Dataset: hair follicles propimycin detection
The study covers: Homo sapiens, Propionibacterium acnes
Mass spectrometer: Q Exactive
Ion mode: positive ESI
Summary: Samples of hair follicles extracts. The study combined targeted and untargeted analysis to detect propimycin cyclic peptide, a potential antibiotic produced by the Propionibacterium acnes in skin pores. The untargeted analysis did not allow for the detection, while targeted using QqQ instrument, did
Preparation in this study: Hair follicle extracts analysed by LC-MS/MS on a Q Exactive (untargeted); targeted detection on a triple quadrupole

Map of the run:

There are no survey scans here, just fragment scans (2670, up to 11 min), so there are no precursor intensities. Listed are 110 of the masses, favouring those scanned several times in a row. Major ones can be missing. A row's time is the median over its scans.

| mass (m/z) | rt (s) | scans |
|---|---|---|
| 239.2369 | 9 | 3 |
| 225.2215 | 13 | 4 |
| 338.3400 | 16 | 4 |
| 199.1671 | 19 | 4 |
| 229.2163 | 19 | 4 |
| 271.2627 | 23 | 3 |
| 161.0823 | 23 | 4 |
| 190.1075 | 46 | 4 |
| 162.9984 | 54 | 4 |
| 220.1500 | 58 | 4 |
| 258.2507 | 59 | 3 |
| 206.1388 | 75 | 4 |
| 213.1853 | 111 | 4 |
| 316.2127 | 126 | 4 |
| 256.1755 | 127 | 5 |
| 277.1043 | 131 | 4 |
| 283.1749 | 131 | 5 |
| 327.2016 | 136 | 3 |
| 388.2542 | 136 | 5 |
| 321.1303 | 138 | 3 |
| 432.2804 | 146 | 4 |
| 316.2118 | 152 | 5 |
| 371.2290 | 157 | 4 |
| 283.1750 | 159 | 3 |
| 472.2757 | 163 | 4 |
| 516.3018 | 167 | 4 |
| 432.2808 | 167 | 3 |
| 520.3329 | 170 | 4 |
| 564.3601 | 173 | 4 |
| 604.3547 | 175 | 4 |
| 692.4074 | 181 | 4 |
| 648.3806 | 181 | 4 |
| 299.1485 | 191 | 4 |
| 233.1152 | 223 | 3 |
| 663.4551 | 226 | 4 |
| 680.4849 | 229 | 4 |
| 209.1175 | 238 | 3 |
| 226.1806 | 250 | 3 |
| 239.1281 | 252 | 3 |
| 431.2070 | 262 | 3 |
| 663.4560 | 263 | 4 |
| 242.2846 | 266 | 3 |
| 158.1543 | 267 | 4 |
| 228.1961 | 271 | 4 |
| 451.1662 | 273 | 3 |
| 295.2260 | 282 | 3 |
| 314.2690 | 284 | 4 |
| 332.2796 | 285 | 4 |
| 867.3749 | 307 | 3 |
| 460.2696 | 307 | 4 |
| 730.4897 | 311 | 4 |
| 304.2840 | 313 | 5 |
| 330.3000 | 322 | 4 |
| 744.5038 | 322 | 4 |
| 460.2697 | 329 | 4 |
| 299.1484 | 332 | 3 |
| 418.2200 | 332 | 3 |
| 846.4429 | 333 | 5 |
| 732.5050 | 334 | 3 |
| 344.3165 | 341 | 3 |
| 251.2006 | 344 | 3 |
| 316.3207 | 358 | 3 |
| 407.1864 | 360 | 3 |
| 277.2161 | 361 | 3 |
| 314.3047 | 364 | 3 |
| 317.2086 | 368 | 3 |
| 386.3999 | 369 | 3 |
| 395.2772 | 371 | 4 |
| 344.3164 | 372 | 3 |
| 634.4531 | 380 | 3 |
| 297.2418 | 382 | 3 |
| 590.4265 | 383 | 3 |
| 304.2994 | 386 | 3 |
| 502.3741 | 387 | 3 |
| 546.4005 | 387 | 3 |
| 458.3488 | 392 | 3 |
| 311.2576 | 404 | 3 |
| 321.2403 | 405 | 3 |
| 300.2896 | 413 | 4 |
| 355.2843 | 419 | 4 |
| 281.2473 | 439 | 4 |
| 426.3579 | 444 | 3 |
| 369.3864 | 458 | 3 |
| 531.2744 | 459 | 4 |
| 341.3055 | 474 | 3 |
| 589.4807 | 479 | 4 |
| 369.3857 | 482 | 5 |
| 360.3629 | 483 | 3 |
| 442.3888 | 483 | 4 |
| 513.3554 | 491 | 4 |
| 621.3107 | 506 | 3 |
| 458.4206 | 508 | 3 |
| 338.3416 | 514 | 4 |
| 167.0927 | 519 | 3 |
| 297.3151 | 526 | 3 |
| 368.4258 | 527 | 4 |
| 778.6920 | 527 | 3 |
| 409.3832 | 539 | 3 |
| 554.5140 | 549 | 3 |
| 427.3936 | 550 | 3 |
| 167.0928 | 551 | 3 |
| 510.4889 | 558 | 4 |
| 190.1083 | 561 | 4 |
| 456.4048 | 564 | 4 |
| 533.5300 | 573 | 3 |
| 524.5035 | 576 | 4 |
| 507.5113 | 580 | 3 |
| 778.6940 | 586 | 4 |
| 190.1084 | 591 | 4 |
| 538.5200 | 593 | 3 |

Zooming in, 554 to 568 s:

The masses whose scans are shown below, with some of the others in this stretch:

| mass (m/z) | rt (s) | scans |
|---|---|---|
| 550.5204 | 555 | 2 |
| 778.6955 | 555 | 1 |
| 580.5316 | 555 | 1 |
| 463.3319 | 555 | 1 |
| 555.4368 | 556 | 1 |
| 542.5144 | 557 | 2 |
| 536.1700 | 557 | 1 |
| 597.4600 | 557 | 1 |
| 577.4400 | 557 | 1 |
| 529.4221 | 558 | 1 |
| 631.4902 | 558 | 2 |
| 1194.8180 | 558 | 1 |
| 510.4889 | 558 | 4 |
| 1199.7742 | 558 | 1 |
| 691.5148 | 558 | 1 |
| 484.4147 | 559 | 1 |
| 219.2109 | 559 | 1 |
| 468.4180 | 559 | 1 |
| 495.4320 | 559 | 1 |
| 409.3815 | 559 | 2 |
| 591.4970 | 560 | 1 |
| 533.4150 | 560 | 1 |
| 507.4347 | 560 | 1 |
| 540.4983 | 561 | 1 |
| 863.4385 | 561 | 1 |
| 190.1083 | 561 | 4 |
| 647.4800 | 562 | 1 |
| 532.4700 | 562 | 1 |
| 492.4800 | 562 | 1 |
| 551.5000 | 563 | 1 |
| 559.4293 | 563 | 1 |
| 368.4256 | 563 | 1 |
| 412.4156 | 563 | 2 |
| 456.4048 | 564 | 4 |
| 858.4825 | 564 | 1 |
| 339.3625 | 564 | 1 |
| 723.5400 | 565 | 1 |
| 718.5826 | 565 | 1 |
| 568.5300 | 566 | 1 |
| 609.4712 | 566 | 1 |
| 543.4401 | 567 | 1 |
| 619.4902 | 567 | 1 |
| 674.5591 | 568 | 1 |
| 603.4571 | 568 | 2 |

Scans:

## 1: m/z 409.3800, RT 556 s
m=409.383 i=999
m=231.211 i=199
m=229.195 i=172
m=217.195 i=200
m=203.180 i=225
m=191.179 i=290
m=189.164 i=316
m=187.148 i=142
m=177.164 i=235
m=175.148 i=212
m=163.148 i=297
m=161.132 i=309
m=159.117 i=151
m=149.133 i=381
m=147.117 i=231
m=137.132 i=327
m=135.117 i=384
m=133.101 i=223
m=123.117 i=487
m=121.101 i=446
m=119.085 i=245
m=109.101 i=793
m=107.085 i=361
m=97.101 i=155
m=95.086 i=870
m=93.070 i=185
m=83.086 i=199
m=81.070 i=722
The ion is C30H49+. This scan alone may not settle the call.

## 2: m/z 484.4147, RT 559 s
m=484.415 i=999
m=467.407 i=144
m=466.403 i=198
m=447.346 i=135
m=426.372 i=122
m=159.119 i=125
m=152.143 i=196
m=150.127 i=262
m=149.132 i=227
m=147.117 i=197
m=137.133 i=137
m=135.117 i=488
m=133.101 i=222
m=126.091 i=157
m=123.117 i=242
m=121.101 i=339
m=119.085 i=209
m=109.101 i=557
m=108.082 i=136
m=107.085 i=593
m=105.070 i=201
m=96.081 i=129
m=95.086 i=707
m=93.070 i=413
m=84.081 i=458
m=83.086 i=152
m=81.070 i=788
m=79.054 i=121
The ion is C32H54NO2+. Class: Prenol lipids.

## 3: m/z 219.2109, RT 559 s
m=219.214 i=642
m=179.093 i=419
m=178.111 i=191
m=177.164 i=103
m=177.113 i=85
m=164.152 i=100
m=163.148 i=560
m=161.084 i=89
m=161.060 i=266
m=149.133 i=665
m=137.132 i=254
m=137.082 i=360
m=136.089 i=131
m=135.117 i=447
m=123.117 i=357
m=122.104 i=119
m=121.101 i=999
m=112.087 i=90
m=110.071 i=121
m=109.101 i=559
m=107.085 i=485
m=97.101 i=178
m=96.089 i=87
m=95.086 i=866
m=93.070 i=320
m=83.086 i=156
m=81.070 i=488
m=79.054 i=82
Neutral losses: C3H6 to 177.164, C4H8 to 163.148. Low-mass fragments fit 163.148 C12H19+, 149.133 C11H17+, 109.101 C8H13+, 95.086 C7H11+, 81.070 C6H9+. Formula candidates: C16H27+, score 0.59.

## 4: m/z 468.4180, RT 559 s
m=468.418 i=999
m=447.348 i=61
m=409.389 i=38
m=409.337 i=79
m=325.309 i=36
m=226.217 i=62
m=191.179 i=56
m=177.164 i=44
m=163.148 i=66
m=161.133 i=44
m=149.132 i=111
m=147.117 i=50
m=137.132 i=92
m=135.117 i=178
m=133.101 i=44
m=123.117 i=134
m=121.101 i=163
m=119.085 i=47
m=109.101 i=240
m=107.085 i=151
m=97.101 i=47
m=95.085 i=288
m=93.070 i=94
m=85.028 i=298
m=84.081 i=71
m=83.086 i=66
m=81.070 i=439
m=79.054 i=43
Tentative composition C32H54NO+.
Structure candidates for C32H53NO [M+H]+, most likely first: C=C(C)C1CCC2(C)CCC3(C)C(CCC4C5(C)CCC(NC(C)=O)C(C)(C)C5CCC43C)C12 (in silico) 0.07 | CC(=O)N(CC=C(C)CCC=C(C)CCC=C(C)C)CC=C(C)CCC=C(C)CCC=C(C)C 0.04 | not listed 0.89

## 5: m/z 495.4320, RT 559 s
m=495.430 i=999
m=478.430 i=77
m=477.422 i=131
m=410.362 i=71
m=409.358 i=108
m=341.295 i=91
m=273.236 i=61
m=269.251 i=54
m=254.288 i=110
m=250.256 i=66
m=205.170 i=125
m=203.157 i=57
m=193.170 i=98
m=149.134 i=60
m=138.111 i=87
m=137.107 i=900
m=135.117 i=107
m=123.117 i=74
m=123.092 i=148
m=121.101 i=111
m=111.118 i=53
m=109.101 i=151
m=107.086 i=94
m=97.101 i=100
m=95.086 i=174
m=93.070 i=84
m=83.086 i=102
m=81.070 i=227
Neutral losses: H2O to 477.422. Low-mass fragments fit 137.107 C8H13N2+, 123.092 C7H11N2+, 109.101 C8H13+, 95.086 C7H11+, 81.070 C6H9+. Formula candidates: C33H55N2O+, score 0.78. If right, neutral C33H54N2O, [M+H]+.

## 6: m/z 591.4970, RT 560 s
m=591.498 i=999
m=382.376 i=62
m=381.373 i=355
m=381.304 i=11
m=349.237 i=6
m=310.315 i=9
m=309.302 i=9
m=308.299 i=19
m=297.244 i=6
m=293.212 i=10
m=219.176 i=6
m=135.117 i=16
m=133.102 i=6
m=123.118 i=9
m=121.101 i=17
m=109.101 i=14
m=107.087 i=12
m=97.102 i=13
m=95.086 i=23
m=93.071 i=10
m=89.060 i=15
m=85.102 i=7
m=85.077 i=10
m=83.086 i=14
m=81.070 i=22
Tentative composition C35H68NaO5+.

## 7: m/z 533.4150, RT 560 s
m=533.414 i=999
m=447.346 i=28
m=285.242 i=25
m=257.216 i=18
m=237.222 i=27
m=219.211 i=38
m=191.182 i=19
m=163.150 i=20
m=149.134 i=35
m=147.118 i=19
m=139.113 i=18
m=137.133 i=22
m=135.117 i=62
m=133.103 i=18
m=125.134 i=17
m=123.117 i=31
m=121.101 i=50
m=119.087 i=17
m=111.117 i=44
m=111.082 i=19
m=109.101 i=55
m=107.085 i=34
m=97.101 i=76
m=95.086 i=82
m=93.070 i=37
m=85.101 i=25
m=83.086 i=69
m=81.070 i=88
Low-mass fragments fit 109.101 C8H13+, 97.101 C7H13+, 95.086 C7H11+, 83.086 C6H11+, 81.070 C6H9+.

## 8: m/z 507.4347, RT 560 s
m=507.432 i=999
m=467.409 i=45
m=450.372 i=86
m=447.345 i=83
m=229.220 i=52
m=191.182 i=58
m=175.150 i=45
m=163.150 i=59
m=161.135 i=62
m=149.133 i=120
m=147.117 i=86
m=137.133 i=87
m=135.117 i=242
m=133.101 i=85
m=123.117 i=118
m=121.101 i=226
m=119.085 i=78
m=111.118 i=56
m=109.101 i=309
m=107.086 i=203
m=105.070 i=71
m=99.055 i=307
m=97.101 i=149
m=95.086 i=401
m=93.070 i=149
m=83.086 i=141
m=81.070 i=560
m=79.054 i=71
Low-mass fragments fit 109.101 C8H13+, 107.086 C8H11+, 99.055 C4H7N2O+, 95.086 C7H11+, 81.070 C6H9+. Formula candidates: C27H59N2O6+, score 0.09.

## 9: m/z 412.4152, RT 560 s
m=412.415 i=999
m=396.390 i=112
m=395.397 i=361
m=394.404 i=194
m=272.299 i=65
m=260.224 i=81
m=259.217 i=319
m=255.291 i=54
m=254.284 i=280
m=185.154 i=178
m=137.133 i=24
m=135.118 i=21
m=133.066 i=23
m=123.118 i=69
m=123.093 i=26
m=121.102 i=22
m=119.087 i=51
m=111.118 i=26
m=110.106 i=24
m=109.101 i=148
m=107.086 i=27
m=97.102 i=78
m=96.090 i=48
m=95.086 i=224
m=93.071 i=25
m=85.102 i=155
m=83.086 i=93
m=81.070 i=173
Neutral losses: H2O to 394.404. Tentative composition C26H54NO2+.
Structure candidates for C26H53NO2 [M+H]+, most likely first: NAE 24:0, CCCCCCCCCCCCCCCCCCCCCCCC(=O)NCCO 0.25 | not listed 0.75

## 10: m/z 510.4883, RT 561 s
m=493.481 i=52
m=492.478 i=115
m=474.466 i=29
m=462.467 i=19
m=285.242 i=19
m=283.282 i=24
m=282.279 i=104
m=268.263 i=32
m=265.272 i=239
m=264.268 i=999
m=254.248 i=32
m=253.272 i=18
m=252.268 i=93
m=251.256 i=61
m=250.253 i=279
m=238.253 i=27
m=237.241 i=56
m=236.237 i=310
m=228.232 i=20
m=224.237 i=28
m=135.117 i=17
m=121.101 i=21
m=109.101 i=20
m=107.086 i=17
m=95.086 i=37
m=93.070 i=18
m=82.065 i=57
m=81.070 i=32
Cer 32:1;O2, C32H63NO3, [M+H]+; ceramide by its class-specific fragments.

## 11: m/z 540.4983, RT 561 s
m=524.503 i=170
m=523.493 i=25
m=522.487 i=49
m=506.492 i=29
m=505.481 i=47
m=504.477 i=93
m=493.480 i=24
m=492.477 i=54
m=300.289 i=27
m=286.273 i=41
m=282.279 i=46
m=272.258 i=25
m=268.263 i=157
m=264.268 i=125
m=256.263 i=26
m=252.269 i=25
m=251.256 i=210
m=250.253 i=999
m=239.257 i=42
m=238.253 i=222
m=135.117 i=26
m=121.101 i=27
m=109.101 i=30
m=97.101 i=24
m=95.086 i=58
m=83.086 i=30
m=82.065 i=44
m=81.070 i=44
The ion is C33H66NO4+.

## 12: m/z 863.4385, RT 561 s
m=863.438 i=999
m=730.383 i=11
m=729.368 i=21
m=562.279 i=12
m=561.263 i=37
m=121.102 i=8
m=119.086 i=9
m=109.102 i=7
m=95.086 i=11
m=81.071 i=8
Tentative composition C43H68NaO16+. This scan alone may not settle the call.

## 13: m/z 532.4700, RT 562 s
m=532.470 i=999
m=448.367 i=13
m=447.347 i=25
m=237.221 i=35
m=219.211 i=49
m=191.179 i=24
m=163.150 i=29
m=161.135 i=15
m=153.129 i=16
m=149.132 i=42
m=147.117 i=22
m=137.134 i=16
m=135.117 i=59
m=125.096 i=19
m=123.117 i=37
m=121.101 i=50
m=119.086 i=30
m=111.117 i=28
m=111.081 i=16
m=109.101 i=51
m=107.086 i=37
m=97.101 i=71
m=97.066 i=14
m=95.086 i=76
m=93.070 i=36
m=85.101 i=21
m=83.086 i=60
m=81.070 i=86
Comes out with scan 10, and together they fit one molecule, C32H63NO3, as [M+H]+ there and [M+Na]+ here. A weak lead: Cer 32:1;O2, C32H63NO3, [M+Na]+. This ion alone may not settle the call.

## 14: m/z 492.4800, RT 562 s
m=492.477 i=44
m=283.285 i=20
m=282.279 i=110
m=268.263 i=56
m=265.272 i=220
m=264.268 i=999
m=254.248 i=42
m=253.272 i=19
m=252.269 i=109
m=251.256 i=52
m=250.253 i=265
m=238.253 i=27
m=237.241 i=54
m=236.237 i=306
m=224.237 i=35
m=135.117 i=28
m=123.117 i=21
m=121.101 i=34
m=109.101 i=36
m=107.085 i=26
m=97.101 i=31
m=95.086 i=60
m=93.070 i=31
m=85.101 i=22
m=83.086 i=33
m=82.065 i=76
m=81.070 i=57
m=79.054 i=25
Elutes with scan 10, and together they fit one molecule, C32H63NO3, as [M+H]+ there and [M+H-H2O]+ here. Cer 32:1;O2, C32H63NO3, [M+H-H2O]+; ceramide by its class-specific fragments.

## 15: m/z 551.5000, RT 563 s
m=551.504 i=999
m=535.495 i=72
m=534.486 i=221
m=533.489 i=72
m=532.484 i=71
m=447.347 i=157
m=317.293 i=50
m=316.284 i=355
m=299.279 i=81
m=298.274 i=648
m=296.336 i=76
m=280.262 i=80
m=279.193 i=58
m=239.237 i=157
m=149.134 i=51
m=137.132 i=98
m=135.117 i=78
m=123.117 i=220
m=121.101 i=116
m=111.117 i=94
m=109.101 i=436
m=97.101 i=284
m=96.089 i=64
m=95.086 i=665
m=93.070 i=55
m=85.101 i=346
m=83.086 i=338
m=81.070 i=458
The ion is C35H67O4+. Class: Glycerolipids.

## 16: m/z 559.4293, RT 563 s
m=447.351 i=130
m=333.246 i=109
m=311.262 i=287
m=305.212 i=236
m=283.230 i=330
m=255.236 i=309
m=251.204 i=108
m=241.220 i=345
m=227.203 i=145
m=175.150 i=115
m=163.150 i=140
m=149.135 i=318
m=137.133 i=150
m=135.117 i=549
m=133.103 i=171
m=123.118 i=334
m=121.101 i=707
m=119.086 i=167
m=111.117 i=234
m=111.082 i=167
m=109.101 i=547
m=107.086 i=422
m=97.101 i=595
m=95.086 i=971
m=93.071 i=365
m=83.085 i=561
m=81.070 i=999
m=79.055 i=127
Likely formula C33H60O5 ([M+Na]+, ion C33H60NaO5+). Class: Glycerolipids.

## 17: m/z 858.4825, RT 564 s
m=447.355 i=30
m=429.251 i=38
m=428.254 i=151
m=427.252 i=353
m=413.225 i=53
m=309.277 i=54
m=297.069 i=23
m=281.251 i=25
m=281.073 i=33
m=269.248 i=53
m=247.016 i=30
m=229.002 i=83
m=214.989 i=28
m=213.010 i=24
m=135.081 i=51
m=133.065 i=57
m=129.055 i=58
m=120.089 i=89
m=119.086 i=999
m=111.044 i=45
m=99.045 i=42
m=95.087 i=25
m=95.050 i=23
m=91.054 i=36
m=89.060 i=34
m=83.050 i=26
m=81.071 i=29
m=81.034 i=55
Tentative composition C43H72NO16+. This ion alone may not settle the call.

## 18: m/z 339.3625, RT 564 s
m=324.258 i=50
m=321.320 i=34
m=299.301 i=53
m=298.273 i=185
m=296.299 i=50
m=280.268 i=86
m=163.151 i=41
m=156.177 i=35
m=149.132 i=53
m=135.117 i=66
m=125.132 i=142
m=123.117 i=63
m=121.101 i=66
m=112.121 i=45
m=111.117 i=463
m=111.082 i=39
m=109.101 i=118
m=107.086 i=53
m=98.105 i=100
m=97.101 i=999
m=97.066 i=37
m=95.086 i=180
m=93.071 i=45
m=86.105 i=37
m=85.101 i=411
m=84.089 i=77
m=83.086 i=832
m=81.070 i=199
Likely formula C23H46O ([M+H]+, ion C23H47O+).

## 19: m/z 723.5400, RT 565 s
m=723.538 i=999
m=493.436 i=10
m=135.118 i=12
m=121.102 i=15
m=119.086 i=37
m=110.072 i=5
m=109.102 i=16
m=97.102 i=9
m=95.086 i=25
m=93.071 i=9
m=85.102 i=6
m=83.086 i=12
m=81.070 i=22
Low-mass fragments fit 119.086 C9H11+, 95.086 C7H11+, 93.071 C7H9+, 83.086 C6H11+, 81.070 C6H9+.

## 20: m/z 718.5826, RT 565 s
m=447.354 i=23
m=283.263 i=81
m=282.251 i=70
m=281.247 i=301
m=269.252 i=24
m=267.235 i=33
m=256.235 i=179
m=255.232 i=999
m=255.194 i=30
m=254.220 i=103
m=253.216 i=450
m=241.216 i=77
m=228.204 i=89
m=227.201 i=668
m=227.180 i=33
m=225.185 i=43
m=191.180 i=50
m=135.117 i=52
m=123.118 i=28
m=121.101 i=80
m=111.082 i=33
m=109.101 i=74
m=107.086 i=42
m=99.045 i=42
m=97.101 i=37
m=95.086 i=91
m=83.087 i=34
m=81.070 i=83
Low-mass fragments fit 109.101 C8H13+, 95.086 C7H11+, 81.070 C6H9+. Formula candidates: C40H80NO9+, score 0.61. If right, neutral C40H79NO9, [M+H]+.

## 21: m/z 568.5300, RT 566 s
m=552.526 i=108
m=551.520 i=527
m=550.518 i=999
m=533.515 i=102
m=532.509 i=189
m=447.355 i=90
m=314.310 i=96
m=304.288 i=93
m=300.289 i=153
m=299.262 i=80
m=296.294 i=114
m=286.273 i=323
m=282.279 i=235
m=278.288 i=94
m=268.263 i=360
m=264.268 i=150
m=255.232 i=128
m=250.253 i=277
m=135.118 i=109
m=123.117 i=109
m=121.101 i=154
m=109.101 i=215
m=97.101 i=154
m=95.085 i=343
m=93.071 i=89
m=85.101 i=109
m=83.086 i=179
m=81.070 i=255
Likely formula C35H69NO4 ([M+H]+, ion C35H70NO4+).

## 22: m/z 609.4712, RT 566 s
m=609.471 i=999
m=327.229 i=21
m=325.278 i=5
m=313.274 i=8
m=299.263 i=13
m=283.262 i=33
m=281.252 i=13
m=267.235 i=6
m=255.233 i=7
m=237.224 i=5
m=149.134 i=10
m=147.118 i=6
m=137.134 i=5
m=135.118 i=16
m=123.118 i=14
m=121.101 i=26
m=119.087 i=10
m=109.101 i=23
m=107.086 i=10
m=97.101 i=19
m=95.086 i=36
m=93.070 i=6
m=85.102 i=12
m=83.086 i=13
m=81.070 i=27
Low-mass fragments fit 109.101 C8H13+, 97.101 C7H13+, 95.086 C7H11+, 83.086 C6H11+, 81.070 C6H9+.

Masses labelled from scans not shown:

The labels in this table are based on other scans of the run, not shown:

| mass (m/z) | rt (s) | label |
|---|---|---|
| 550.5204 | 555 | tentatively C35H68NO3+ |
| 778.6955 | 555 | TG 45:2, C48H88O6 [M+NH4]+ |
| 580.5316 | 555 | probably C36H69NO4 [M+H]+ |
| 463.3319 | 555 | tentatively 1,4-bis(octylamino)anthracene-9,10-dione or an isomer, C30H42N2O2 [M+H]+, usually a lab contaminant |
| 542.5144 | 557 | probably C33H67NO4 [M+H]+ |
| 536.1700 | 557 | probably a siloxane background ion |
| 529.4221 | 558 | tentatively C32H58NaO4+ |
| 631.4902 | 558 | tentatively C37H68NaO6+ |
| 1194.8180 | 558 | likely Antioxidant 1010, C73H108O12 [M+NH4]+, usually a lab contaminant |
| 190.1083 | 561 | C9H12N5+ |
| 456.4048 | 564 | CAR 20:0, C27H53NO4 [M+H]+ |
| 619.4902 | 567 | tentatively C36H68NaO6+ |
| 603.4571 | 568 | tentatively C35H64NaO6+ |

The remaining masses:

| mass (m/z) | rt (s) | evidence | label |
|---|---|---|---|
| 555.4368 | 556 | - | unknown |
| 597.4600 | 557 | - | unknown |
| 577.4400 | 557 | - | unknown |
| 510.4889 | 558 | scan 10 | Cer 32:1;O2, C32H63NO3 [M+H]+ |
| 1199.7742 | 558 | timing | probably [M+Na]+ of the molecule that gives 1194.8180 (likely Antioxidant 1010), usually a lab contaminant |
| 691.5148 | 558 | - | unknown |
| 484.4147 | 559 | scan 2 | C32H54NO2+ |
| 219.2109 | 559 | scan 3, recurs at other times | unknown (perhaps background, or a peak's tail) |
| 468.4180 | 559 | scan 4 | tentatively C32H54NO+ |
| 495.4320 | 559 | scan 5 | unknown |
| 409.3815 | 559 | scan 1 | probably C30H49+ |
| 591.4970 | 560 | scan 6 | tentatively C35H68NaO5+ |
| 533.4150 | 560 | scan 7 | unknown |
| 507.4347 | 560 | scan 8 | unknown |
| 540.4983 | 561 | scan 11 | C33H66NO4+ |
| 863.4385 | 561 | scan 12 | tentatively C43H68NaO16+ |
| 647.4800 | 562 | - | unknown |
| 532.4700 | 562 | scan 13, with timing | probably [M+Na]+ of the molecule that gives 510.4889 (Cer 32:1;O2) |
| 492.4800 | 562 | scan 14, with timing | probably [M+H-H2O]+ of the molecule that gives 510.4889 (Cer 32:1;O2) |
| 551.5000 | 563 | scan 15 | C35H67O4+ |
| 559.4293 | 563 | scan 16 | probably C33H60O5 [M+Na]+ |
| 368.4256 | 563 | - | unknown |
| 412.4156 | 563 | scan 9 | tentatively C26H54NO2+ |
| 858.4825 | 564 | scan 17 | tentatively C43H72NO16+ |
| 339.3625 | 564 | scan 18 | probably C23H46O [M+H]+ |
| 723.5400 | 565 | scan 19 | unknown |
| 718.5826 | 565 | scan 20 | unknown |
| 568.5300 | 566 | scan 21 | probably C35H69NO4 [M+H]+ |
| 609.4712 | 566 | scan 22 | unknown |
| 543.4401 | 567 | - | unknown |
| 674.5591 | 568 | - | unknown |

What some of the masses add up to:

- At 558 s, 2 masses probably come from one molecule, likely Antioxidant 1010 (C73H108O12), usually a lab contaminant: 1194.8180 [M+NH4]+ and 1199.7742 [M+Na]+.
- At 558 s, 3 masses probably come from one molecule, Cer 32:1;O2 (C32H63NO3): 510.4889 [M+H]+, 532.4700 [M+Na]+ and 492.4800 [M+H-H2O]+.